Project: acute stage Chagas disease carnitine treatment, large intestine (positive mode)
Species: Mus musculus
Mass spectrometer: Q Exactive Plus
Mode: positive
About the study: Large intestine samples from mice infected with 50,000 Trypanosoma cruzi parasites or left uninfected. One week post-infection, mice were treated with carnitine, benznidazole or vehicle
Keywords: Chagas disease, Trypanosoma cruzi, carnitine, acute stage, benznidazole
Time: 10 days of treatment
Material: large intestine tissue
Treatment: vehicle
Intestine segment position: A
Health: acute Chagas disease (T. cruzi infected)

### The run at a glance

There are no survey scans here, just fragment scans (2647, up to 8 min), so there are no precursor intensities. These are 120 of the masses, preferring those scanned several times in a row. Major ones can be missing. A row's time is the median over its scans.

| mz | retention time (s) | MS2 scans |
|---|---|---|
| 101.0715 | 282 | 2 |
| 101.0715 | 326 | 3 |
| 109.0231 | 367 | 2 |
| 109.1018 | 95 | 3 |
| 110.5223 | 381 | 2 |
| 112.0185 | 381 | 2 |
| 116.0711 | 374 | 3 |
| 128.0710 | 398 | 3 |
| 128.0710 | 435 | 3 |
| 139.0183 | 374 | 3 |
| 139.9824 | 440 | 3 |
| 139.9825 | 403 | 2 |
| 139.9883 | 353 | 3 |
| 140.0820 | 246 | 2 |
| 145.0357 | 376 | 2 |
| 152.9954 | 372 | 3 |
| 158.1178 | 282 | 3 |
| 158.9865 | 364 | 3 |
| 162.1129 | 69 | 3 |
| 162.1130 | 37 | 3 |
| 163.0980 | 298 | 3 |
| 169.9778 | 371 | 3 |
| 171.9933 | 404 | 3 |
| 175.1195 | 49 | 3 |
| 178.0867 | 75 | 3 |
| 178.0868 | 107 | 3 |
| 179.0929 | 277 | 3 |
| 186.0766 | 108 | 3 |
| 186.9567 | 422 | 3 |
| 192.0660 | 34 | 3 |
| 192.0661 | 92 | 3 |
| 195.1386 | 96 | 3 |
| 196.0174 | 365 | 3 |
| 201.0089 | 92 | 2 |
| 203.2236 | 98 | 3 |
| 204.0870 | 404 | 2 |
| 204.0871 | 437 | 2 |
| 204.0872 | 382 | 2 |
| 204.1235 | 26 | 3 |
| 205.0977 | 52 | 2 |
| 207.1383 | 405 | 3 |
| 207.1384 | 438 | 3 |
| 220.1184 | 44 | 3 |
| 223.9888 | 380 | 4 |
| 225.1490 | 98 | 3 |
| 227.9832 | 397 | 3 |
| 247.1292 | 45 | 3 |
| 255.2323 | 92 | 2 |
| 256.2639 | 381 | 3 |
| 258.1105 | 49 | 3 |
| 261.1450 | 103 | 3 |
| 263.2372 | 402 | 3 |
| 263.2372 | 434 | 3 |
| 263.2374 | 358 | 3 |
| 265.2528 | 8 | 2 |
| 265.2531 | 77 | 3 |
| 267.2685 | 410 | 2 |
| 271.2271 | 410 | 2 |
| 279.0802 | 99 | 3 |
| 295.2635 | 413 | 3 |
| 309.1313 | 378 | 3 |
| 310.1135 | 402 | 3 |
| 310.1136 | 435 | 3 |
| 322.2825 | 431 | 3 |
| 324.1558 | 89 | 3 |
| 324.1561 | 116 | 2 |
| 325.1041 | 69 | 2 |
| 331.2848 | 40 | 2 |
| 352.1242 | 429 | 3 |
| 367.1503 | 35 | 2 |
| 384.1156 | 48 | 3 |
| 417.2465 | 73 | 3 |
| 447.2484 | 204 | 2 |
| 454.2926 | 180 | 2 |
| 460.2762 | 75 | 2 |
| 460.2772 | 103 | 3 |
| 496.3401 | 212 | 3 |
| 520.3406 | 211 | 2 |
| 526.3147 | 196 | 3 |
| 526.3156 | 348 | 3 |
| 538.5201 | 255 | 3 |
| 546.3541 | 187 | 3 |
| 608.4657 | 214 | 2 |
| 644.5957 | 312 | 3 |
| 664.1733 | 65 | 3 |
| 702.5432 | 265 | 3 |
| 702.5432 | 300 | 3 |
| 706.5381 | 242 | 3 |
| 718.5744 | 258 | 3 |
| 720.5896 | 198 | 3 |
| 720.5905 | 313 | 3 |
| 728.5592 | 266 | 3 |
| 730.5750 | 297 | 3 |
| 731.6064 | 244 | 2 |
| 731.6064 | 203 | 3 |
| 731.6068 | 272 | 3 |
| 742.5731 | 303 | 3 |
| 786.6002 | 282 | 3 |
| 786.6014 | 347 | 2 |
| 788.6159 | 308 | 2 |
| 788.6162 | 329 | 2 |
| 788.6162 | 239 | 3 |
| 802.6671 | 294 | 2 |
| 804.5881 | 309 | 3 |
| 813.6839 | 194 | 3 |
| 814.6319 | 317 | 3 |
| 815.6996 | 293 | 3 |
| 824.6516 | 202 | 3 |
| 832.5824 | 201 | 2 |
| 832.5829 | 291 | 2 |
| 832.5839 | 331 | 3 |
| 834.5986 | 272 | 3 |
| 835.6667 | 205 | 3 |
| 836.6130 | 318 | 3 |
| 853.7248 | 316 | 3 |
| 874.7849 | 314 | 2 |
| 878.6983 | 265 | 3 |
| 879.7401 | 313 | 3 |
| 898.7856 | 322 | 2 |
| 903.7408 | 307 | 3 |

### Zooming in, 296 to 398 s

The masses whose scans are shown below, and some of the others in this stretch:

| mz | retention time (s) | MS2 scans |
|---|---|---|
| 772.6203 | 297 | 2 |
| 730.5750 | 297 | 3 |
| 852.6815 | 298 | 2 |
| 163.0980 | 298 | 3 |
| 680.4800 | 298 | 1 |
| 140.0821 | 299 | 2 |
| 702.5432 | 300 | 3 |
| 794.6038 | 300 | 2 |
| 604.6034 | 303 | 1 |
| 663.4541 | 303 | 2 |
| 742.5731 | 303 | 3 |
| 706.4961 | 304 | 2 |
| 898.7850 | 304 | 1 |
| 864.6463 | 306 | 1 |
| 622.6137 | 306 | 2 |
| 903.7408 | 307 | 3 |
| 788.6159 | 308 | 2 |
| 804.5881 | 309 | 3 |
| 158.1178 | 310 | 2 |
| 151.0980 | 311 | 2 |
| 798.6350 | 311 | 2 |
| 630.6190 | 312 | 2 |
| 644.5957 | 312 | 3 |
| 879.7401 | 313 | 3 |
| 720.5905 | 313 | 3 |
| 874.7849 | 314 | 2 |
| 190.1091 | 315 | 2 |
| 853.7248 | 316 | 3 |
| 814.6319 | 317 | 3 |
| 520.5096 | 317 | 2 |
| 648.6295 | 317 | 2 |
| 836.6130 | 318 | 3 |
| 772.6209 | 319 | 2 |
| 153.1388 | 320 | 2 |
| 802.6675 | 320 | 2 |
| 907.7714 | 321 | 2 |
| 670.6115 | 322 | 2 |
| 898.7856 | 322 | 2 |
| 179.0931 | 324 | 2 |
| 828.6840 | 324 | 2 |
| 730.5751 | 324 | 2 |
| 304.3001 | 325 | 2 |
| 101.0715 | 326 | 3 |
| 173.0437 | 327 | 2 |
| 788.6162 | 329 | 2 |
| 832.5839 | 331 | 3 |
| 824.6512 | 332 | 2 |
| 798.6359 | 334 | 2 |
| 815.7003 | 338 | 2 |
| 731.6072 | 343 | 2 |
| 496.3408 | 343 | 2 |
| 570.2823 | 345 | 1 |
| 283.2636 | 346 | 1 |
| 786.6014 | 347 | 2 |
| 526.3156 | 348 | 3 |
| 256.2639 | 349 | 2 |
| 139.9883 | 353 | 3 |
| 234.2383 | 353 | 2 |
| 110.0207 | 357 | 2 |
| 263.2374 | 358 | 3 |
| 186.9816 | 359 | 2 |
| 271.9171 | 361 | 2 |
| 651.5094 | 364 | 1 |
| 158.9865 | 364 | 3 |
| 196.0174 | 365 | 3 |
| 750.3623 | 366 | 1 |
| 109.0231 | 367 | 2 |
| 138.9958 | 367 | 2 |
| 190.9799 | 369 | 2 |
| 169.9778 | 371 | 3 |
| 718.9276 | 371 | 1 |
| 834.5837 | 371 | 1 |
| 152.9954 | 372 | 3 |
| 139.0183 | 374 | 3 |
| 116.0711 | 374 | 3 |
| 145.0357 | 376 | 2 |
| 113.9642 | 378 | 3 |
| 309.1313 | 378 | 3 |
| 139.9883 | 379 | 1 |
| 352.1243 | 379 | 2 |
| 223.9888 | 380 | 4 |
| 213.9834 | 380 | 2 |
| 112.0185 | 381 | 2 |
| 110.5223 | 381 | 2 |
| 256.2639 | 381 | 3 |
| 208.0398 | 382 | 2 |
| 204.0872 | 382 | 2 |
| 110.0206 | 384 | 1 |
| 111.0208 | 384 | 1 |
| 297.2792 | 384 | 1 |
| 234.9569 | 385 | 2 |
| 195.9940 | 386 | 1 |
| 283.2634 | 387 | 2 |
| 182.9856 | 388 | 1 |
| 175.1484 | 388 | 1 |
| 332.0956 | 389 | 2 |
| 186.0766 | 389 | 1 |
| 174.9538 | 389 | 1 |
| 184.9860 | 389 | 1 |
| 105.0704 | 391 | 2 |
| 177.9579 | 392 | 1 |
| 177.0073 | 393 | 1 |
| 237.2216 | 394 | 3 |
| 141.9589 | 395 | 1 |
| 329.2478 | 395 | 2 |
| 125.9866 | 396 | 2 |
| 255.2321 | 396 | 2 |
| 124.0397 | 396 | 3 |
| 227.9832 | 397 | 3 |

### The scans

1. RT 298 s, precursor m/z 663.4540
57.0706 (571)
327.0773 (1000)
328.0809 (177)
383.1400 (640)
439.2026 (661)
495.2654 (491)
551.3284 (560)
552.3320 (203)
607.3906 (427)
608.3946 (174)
Tentative: Tris(2,4-di-tert-butylphenyl)phosphate (C42H63O4P, [M+H]+), CC(C)(C)c1ccc(OP(=O)(Oc2ccc(C(C)(C)C)cc2C(C)(C)C)Oc2ccc(C(C)(C)C)cc2C(C)(C)C)c(C(C)(C)C)c1, or a close isomer.
Fragment ions: 607.3906: C38H56O4P+ | 551.3284: C34H48O4P+ | 495.2654: C30H40O4P+ | 439.2026: C26H32O4P+ | 383.1400: C22H24O4P+ | 327.0773: C18H16O4P+

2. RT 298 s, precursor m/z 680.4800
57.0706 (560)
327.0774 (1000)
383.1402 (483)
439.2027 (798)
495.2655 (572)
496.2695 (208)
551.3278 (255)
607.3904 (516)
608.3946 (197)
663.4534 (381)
Appears at about the same time as scan 1, and together they fit one molecule, C42H63O4P, as [M+H]+ there and [M+NH4]+ here. [M+NH4]+ of C42H63O4P, probably Tris(2,4-di-tert-butylphenyl)phosphate, CC(C)(C)c1ccc(OP(=O)(Oc2ccc(C(C)(C)C)cc2C(C)(C)C)Oc2ccc(C(C)(C)C)cc2C(C)(C)C)c(C(C)(C)C)c1. (p = 0.72). Likely class: Organic phosphoric acids and derivatives.
Ranked candidates for C42H63O4P [M+NH4]+: 0.72 Tris(2,4-di-tert-butylphenyl)phosphate, CC(C)(C)c1ccc(OP(=O)(Oc2ccc(C(C)(C)C)cc2C(C)(C)C)Oc2ccc(C(C)(C)C)cc2C(C)(C)C)c(C(C)(C)C)c1 | 0.28 other
Fragment ions: 663.4534: C42H64O4P+ | 607.3904: C38H56O4P+ | 551.3278: C34H48O4P+ | 495.2655: C30H40O4P+ | 439.2027: C26H32O4P+ | 383.1402: C22H24O4P+ | 327.0774: C18H16O4P+ | 57.0706: C4H9+ (*C(C)(C)C)

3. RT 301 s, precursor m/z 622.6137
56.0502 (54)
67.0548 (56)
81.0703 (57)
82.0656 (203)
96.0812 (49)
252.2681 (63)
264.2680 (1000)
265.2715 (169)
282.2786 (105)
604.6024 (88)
Lipid: Cer 18:1;O2/22:0 (C40H79NO3, [M+H]+).
Fragment ions: 604.6024: C40H78NO2+ | 282.2786: C18H36NO+ | 264.2680: C18H34N+ | 252.2681: C17H34N+ | 96.0812: C6H10N+ | 82.0656: C5H8N+ | 81.0703: C6H9+ | 67.0548: C5H7+ | 56.0502: C3H6N+

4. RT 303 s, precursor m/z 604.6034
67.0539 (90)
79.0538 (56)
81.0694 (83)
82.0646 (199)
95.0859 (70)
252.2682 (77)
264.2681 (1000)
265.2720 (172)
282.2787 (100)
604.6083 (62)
Elutes with scan 3, and together they fit one molecule, C40H79NO3, as [M+H]+ there and [M+H-H2O]+ here. Lipid: Cer 18:1;O2/22:0 (C40H79NO3, [M+H-H2O]+).
Fragment ions: 604.6083: C40H78NO2+ precursor | 282.2787: C18H36NO+ | 264.2681: C18H34N+ | 252.2682: C17H34N+ | 95.0859: C7H11+ | 82.0646: C5H8N+ | 81.0694: C6H9+ | 79.0538: C6H7+ | 67.0539: C5H7+

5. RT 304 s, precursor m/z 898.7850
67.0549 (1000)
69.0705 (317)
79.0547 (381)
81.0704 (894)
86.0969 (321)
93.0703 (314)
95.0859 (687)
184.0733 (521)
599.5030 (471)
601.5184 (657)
Precursor ion composition C57H104NO6+; no structure assigned.
Fragment ions: 601.5184: C39H69O4+ | 599.5030: C39H67O4+ | 95.0859: C7H11+ | 93.0703: C7H9+ | 86.0969: C5H12N+ | 81.0704: C6H9+ | 79.0547: C6H7+ | 69.0705: C5H9+ | 67.0549: C5H7+

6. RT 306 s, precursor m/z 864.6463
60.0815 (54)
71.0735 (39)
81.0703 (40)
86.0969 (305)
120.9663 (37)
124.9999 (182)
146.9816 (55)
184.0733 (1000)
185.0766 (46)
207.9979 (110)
Likely formula C50H90NO8P ([M+H]+, ion C50H91NO8P+). (p = 0.97). Likely class: Glycerophospholipids.
Fragment ions: 184.0733: C5H15NO4P+ | 124.9999: C2H6O4P+ | 86.0969: C5H12N+ | 81.0703: C6H9+ | 60.0815: C3H10N+

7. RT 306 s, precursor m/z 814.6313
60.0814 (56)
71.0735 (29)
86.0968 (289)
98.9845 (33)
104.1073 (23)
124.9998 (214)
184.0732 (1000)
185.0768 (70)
[M+H]+ of PC 38:2, C46H88NO8P (rule-based lipid annotation).
Fragment ions: 184.0732: C5H15NO4P+ | 124.9998: C2H6O4P+ | 86.0968: C5H12N+ | 60.0814: C3H10N+

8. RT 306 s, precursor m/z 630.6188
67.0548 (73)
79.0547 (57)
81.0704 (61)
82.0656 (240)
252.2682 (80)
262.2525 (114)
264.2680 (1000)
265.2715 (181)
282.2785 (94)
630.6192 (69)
The fragments point to ceramide: Cer 18:1;O2/24:1, C42H81NO3, [M+H-H2O]+.
Fragment ions: 630.6192: C42H80NO2+ precursor | 282.2785: C18H36NO+ | 264.2680: C18H34N+ | 262.2525: C18H32N+ | 252.2682: C17H34N+ | 82.0656: C5H8N+ | 81.0704: C6H9+ | 79.0547: C6H7+ | 67.0548: C5H7+

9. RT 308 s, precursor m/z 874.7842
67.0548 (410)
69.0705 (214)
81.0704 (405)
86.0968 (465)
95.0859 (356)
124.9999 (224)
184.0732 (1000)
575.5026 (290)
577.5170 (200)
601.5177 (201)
Precursor ion composition C55H104NO6+; no structure assigned.
Fragment ions: 601.5177: C39H69O4+ | 575.5026: C37H67O4+ | 95.0859: C7H11+ | 86.0968: C5H12N+ | 81.0704: C6H9+ | 69.0705: C5H9+ | 67.0548: C5H7+

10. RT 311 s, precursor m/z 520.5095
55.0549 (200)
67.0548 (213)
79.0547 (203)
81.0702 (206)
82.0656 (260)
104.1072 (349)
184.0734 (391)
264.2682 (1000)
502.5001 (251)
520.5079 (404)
ceramide; Cer 18:1;O2/16:0; C34H67NO3; [M+H-H2O]+.
Fragment ions: 520.5079: C34H66NO2+ precursor | 502.5001: C34H64NO+ | 264.2682: C18H34N+ | 82.0656: C5H8N+ | 81.0702: C6H9+ | 79.0547: C6H7+ | 67.0548: C5H7+ | 55.0549: C4H7+

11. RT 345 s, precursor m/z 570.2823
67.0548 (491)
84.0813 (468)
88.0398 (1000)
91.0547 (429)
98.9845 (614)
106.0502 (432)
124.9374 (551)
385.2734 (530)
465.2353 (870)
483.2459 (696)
Probably LPS 22:6, C28H44NO9P, as [M+H]+. (p = 0.74).
Fragment ions: 106.0502: C3H8NO3+ | 98.9845: H4O4P+ | 91.0547: C7H7+ | 88.0398: C3H6NO2+ | 84.0813: C5H10N+ | 67.0548: C5H7+

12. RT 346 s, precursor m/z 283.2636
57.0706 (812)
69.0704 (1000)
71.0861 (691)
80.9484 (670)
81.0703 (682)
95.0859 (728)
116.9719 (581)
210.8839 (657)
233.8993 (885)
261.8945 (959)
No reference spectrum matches. No formula scored well. Low-mass fragments fit 95.0859 C7H11+, 81.0703 C6H9+, 71.0861 C5H11+, 69.0704 C5H9+, 57.0706 C4H9+.

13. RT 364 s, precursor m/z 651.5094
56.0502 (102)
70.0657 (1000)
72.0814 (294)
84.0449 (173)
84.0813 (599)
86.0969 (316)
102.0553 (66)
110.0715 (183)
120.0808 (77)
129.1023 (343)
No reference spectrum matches. Tentative formulas, best first: C41H67N2O4+ 0.09. Low-mass fragments fit 120.0808 C8H10N+, 110.0715 C5H8N3+, 102.0553 C4H8NO2+, 86.0969 C5H12N+, 84.0813 C5H10N+, 84.0449 C4H6NO+, 72.0814 C4H10N+, 70.0657 C4H8N+, 56.0502 C3H6N+. Possible markers: 110.0715 (histidine immonium), 86.0969 (leucine or isoleucine immonium), 84.0813 (lysine or pipecolate immonium).

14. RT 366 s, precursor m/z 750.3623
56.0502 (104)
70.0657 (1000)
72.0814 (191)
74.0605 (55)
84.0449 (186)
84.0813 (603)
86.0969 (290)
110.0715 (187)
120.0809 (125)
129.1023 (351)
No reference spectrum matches. No formula scored well. Low-mass fragments fit 120.0809 C8H10N+, 110.0715 C5H8N3+, 86.0969 C5H12N+, 84.0813 C5H10N+, 84.0449 C4H6NO+, 74.0605 C3H8NO+, 72.0814 C4H10N+, 70.0657 C4H8N+, 56.0502 C3H6N+. Possible markers: 110.0715 (histidine immonium), 84.0813 (lysine or pipecolate immonium), 84.0449 (glutamate or glutamine fragment).

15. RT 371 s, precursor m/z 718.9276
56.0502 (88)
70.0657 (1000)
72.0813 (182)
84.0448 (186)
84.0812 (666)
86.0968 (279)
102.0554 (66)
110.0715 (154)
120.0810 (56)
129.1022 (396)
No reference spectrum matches. No formula scored well. Low-mass fragments fit 120.0810 C8H10N+, 110.0715 C5H8N3+, 102.0554 C4H8NO2+, 86.0968 C5H12N+, 84.0812 C5H10N+, 84.0448 C4H6NO+, 72.0813 C4H10N+, 70.0657 C4H8N+, 56.0502 C3H6N+. Possible markers: 110.0715 (histidine immonium), 84.0812 (lysine or pipecolate immonium), 84.0448 (glutamate or glutamine fragment).

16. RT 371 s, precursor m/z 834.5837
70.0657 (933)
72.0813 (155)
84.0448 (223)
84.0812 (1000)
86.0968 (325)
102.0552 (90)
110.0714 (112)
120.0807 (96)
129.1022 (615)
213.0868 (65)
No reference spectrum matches. No formula scored well. Low-mass fragments fit 120.0807 C8H10N+, 110.0714 C5H8N3+, 102.0552 C4H8NO2+, 86.0968 C5H12N+, 84.0812 C5H10N+, 84.0448 C4H6NO+, 72.0813 C4H10N+, 70.0657 C4H8N+. Possible markers: 86.0968 (leucine or isoleucine immonium), 84.0812 (lysine or pipecolate immonium), 84.0448 (glutamate or glutamine fragment).

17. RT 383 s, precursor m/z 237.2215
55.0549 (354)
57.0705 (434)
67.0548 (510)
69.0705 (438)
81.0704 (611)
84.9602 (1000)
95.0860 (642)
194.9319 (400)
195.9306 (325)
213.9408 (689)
Best ion formula, uncertain: C16H29O+. Much of the strong signal is not assigned to this ion.

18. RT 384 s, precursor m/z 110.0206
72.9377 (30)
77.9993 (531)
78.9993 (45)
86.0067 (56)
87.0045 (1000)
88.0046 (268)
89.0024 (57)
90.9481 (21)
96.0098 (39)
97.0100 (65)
Likely inorganic or metal-containing ion. A better scan would help confirm this. (p = 0.89)

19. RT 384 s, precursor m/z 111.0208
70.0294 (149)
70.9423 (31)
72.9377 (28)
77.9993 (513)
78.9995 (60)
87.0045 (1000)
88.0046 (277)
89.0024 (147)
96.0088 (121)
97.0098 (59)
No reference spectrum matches. No formula scored well. Low-mass fragments fit 96.0088 C4H2NO2+.

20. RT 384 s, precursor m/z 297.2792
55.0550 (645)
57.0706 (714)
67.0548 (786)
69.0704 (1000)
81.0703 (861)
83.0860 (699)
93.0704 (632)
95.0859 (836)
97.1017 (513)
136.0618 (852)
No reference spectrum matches. No formula scored well. Low-mass fragments fit 97.1017 C7H13+, 95.0859 C7H11+, 93.0704 C7H9+, 83.0860 C6H11+, 81.0703 C6H9+, 69.0704 C5H9+, 67.0548 C5H7+, 57.0706 C4H9+, 55.0550 C4H7+.

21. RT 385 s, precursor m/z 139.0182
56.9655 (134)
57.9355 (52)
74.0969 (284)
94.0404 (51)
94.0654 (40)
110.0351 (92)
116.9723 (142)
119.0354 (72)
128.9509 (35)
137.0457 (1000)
Likely inorganic or metal-containing ion. A better scan would help confirm this. (p = 0.78)

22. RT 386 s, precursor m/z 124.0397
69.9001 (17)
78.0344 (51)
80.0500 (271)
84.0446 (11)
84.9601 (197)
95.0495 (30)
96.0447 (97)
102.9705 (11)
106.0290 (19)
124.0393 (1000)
[M+H]+ of C6H5NO2; probably nicotinic acid, O=C(O)c1cccnc1 or a near isomer. (p = 0.72). Likely class: Pyridines and derivatives.
Ranked candidates for C6H5NO2 [M+H]+: 0.45 nicotinic acid, O=C(O)c1cccnc1 | 0.55 other
Fragment ions: 124.0393: C6H6NO2+ precursor | 106.0290: C6H4NO+ | 96.0447: C5H6NO+ | 80.0500: C5H6N+ | 78.0344: C5H4N+

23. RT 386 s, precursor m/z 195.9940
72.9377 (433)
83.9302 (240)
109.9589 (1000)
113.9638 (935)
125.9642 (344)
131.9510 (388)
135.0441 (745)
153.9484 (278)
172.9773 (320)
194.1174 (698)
Likely inorganic or metal-containing ion. (p = 0.80)

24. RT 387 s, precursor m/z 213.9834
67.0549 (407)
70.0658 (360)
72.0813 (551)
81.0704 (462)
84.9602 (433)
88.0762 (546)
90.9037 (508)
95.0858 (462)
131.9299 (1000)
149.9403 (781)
Likely inorganic or metal-containing ion. A better scan would help confirm this. (p = 0.78)

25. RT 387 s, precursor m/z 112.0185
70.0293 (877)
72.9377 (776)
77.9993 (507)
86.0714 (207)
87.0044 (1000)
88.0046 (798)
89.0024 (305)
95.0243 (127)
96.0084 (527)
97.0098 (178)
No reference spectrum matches. No formula scored well.

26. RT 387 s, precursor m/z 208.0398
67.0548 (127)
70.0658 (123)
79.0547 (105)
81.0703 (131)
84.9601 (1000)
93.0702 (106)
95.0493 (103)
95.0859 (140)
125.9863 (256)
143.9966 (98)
Likely inorganic or metal-containing ion. A better scan would help confirm this. (p = 0.78)

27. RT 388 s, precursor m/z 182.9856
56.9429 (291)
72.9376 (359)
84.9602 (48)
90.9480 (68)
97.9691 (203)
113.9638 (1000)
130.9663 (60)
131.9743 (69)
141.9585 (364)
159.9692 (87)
Likely inorganic or metal-containing ion. (p = 0.80)

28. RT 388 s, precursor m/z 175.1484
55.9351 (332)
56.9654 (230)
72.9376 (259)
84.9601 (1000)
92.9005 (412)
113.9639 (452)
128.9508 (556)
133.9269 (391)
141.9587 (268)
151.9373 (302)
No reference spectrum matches. No formula scored well.

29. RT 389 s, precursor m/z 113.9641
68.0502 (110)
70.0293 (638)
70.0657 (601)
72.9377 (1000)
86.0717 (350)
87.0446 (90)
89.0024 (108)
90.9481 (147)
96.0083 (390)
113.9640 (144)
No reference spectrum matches. No formula scored well.

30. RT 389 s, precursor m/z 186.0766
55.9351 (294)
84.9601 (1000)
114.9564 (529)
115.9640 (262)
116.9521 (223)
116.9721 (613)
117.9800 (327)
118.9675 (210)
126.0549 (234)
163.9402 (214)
Best ion formula, uncertain: C8H12NO4+. The call may need more than this one scan. Much of the strong signal is not assigned to this ion.

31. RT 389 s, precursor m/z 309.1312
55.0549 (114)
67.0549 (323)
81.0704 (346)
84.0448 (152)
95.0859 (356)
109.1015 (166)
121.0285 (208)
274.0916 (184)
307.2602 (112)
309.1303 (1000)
Best ion formula, uncertain: C12H17N6O4+. This ion alone may not settle the call. (p = 0.66).
Fragment ions: 309.1303: C12H17N6O4+ precursor | 121.0285: C7H5O2+ | 109.1015: C8H13+ | 95.0859: C7H11+ | 84.0448: C4H6NO+ | 81.0704: C6H9+ | 67.0549: C5H7+ | 55.0549: C4H7+

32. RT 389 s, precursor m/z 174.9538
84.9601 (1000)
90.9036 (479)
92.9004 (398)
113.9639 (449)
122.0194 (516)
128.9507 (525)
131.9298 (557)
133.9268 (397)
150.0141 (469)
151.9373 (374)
Likely inorganic or metal-containing ion. A better scan would help confirm this. (p = 0.78)

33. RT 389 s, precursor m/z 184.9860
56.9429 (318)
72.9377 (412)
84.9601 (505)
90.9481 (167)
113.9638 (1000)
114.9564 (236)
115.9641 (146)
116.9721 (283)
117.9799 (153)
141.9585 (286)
Likely inorganic or metal-containing ion. (p = 0.80)

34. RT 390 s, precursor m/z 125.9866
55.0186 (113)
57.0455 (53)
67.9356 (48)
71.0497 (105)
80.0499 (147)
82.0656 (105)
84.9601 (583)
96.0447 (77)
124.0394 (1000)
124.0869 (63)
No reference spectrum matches. No formula scored well.

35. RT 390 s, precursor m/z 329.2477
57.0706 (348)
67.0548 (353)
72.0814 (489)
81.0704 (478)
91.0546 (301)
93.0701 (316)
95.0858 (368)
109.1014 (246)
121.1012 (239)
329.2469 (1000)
Ion formula C22H33O2+; adduct and structure open. (p = 1.00).
Fragment ions: 329.2469: C22H33O2+ precursor | 121.1012: C9H13+ | 109.1014: C8H13+ | 95.0858: C7H11+ | 93.0701: C7H9+ | 91.0546: C7H7+ | 81.0704: C6H9+ | 67.0548: C5H7+ | 57.0706: C4H9+

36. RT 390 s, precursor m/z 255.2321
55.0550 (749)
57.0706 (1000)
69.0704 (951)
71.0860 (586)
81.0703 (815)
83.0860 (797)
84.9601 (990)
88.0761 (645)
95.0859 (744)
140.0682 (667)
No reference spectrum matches. No formula scored well. Low-mass fragments fit 95.0859 C7H11+, 83.0860 C6H11+, 81.0703 C6H9+, 71.0860 C5H11+, 69.0704 C5H9+, 57.0706 C4H9+, 55.0550 C4H7+.

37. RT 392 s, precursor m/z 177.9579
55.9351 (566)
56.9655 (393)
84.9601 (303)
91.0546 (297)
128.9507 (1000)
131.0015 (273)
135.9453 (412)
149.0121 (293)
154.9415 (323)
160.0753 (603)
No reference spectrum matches. No formula scored well.

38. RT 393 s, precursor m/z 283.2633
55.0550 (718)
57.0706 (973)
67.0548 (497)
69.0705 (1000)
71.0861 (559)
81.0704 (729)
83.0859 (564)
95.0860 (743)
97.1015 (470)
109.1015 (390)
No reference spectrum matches. No formula scored well. Low-mass fragments fit 109.1015 C8H13+, 97.1015 C7H13+, 95.0860 C7H11+, 83.0859 C6H11+, 81.0704 C6H9+, 71.0861 C5H11+, 69.0705 C5H9+, 67.0548 C5H7+, 57.0706 C4H9+, 55.0550 C4H7+.

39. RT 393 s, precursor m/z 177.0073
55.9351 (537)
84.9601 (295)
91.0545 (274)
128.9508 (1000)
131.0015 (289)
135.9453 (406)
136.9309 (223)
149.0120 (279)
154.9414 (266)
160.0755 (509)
Probably not a sample metabolite as such: iron adduct ion, FeC2H9N4O2+. (p = 0.91)

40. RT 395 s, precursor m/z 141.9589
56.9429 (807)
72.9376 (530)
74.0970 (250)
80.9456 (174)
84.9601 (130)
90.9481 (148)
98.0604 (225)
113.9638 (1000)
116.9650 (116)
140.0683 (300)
Probably not a sample metabolite as such: iron adduct ion, FeC3H4NO2+. (p = 0.97)

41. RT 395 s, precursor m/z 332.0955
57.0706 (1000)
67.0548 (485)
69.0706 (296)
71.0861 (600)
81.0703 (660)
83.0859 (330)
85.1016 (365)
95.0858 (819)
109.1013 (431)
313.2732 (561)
[M+Na]+ of C11H19NO9; a weak lead is N-acetylneuraminate, CC(=O)NC1C(O)CC(O)(C(=O)O)OC1C(O)C(O)CO or something close to it. This ion alone may not settle the call. (p = 0.62).
Fragment ions: 109.1013: C8H13+ | 95.0858: C7H11+ | 85.1016: C6H13+ | 83.0859: C6H11+ | 81.0703: C6H9+ | 71.0861: C5H11+ | 69.0706: C5H9+ | 67.0548: C5H7+ | 57.0706: C4H9+

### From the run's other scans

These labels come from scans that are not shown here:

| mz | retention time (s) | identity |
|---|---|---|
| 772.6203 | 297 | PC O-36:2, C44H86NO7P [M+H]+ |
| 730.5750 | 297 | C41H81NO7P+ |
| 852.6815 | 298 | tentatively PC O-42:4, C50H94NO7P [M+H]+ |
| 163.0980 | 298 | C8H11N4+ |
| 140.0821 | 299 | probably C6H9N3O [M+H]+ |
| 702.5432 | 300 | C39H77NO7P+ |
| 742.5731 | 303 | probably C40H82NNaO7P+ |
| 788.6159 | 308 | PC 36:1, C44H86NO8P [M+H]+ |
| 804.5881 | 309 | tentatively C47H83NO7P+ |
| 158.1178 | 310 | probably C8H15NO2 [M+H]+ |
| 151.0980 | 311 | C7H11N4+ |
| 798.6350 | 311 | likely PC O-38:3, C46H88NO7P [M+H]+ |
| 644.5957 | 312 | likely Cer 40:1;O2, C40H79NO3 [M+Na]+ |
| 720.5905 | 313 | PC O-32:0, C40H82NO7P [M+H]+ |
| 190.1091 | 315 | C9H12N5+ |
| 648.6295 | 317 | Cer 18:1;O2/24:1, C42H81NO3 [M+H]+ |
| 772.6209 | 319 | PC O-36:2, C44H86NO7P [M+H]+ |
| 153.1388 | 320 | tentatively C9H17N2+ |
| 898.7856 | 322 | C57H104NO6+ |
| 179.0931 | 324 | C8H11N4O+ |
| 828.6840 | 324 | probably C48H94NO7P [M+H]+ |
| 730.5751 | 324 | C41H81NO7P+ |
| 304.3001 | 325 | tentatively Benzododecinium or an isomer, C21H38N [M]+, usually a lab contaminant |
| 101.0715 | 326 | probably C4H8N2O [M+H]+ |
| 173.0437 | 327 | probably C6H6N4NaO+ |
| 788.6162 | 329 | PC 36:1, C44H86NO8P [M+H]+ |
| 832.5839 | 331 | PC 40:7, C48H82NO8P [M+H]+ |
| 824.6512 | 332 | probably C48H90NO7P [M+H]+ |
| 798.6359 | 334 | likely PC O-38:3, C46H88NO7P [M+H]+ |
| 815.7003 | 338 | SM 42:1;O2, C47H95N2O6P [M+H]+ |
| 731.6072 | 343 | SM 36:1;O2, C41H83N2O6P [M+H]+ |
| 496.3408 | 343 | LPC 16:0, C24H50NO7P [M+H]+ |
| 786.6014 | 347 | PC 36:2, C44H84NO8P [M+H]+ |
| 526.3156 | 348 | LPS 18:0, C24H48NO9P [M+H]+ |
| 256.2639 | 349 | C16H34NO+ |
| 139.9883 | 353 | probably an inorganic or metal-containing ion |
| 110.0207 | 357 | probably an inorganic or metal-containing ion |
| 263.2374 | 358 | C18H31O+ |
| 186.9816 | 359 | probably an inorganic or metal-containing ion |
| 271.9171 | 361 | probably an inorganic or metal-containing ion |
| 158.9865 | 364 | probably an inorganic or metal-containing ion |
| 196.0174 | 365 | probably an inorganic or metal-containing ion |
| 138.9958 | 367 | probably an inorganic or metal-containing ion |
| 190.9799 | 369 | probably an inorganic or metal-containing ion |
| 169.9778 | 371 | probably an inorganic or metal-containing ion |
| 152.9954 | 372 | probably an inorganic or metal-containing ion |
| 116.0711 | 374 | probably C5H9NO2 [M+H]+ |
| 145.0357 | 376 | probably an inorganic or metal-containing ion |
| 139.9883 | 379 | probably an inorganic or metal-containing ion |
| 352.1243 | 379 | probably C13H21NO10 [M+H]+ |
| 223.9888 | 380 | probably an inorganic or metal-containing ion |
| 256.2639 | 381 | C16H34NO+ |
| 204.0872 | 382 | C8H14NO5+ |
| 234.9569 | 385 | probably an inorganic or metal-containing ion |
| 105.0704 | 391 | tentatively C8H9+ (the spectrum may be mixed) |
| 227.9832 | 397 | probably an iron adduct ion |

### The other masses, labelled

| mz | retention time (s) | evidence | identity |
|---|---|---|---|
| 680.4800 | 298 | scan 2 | likely Tris(2,4-di-tert-butylphenyl)phosphate, C42H63O4P [M+NH4]+, usually a lab contaminant |
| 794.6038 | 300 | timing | probably [M+Na]+ of the molecule that gives 772.6203 (PC O-36:2) |
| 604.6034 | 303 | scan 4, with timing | probably [M+H-H2O]+ of the molecule that gives 622.6137 (Cer 18:1;O2/22:0) |
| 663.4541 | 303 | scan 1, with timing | probably [M+H]+ of the molecule that gives 680.4800 (likely Tris(2,4-di-tert-butylphenyl)phosphate), usually a lab contaminant |
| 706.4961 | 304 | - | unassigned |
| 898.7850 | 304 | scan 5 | C57H104NO6+ |
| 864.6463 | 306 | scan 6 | probably C50H90NO8P [M+H]+ |
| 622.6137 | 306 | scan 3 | Cer 18:1;O2/22:0, C40H79NO3 [M+H]+ |
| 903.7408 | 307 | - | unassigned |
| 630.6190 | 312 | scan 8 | Cer 18:1;O2/24:1, C42H81NO3 [M+H-H2O]+ |
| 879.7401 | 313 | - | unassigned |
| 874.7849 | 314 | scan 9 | C55H104NO6+ |
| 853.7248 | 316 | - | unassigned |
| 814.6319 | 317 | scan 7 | PC 38:2, C46H88NO8P [M+H]+ |
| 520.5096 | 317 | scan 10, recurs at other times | Cer 18:1;O2/16:0, C34H67NO3 [M+H-H2O]+ (perhaps background, or a peak's tail) |
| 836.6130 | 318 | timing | probably [M+Na]+ of the molecule that gives 814.6319 (PC 38:2) |
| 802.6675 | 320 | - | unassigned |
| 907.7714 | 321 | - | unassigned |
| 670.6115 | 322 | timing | probably [M+Na]+ of the molecule that gives 648.6295 (Cer 18:1;O2/24:1) |
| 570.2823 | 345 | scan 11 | likely LPS 22:6, C28H44NO9P [M+H]+ |
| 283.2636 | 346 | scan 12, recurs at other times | unassigned (perhaps background, or a peak's tail) |
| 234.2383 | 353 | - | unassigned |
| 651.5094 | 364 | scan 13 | unassigned |
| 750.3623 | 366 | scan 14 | unassigned |
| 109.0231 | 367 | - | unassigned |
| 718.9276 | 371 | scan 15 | unassigned |
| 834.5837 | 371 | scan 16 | unassigned |
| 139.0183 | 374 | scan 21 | probably an inorganic or metal-containing ion |
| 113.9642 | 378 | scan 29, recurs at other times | unassigned (perhaps background, or a peak's tail) |
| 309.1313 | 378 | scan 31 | tentatively C12H17N6O4+ |
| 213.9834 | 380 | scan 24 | probably an inorganic or metal-containing ion |
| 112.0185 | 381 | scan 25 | unassigned |
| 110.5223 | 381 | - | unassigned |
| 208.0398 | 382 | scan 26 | probably an inorganic or metal-containing ion |
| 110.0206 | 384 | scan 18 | probably an inorganic or metal-containing ion |
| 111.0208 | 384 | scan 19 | unassigned |
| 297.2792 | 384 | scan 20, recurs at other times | unassigned (perhaps background, or a peak's tail) |
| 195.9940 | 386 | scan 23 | probably an inorganic or metal-containing ion |
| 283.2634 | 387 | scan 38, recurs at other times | unassigned (perhaps background, or a peak's tail) |
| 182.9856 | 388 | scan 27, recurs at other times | probably an inorganic or metal-containing ion (perhaps background, or a peak's tail) |
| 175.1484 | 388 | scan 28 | unassigned |
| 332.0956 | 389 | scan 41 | tentatively N-acetylneuraminate or an isomer, C11H19NO9 [M+Na]+ |
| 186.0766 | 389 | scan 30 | tentatively C8H12NO4+ (the spectrum may be mixed) |
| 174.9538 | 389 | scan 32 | probably an inorganic or metal-containing ion |
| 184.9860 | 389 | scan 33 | probably an inorganic or metal-containing ion |
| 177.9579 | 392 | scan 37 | unassigned |
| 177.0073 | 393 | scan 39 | probably an iron adduct ion |
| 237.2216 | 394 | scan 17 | tentatively C16H29O+ (the spectrum may be mixed) |
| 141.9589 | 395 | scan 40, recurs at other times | probably an iron adduct ion (perhaps background, or a peak's tail) |
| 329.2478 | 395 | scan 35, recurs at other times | C22H33O2+ (perhaps background, or a peak's tail) |
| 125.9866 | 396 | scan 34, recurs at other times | unassigned (perhaps background, or a peak's tail) |
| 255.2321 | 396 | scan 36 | unassigned |
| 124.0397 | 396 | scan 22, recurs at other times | likely nicotinic acid or an isomer, C6H5NO2 [M+H]+ (perhaps background, or a peak's tail) |

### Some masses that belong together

- At 297 s, 2 masses probably come from one molecule, PC O-36:2 (C44H86NO7P): 772.6203 [M+H]+ and 794.6038 [M+Na]+.
- At 298 s, 2 masses probably come from one molecule, likely Tris(2,4-di-tert-butylphenyl)phosphate (C42H63O4P), usually a lab contaminant: 680.4800 [M+NH4]+ and 663.4541 [M+H]+.
- At 306 s, 2 masses probably come from one molecule, Cer 18:1;O2/22:0 (C40H79NO3): 622.6137 [M+H]+ and 604.6034 [M+H-H2O]+.
- At 317 s, 2 masses probably come from one molecule, PC 38:2 (C46H88NO8P): 814.6319 [M+H]+ and 836.6130 [M+Na]+.
- At 317 s, 2 masses probably come from one molecule, Cer 18:1;O2/24:1 (C42H81NO3): 648.6295 [M+H]+ and 670.6115 [M+Na]+.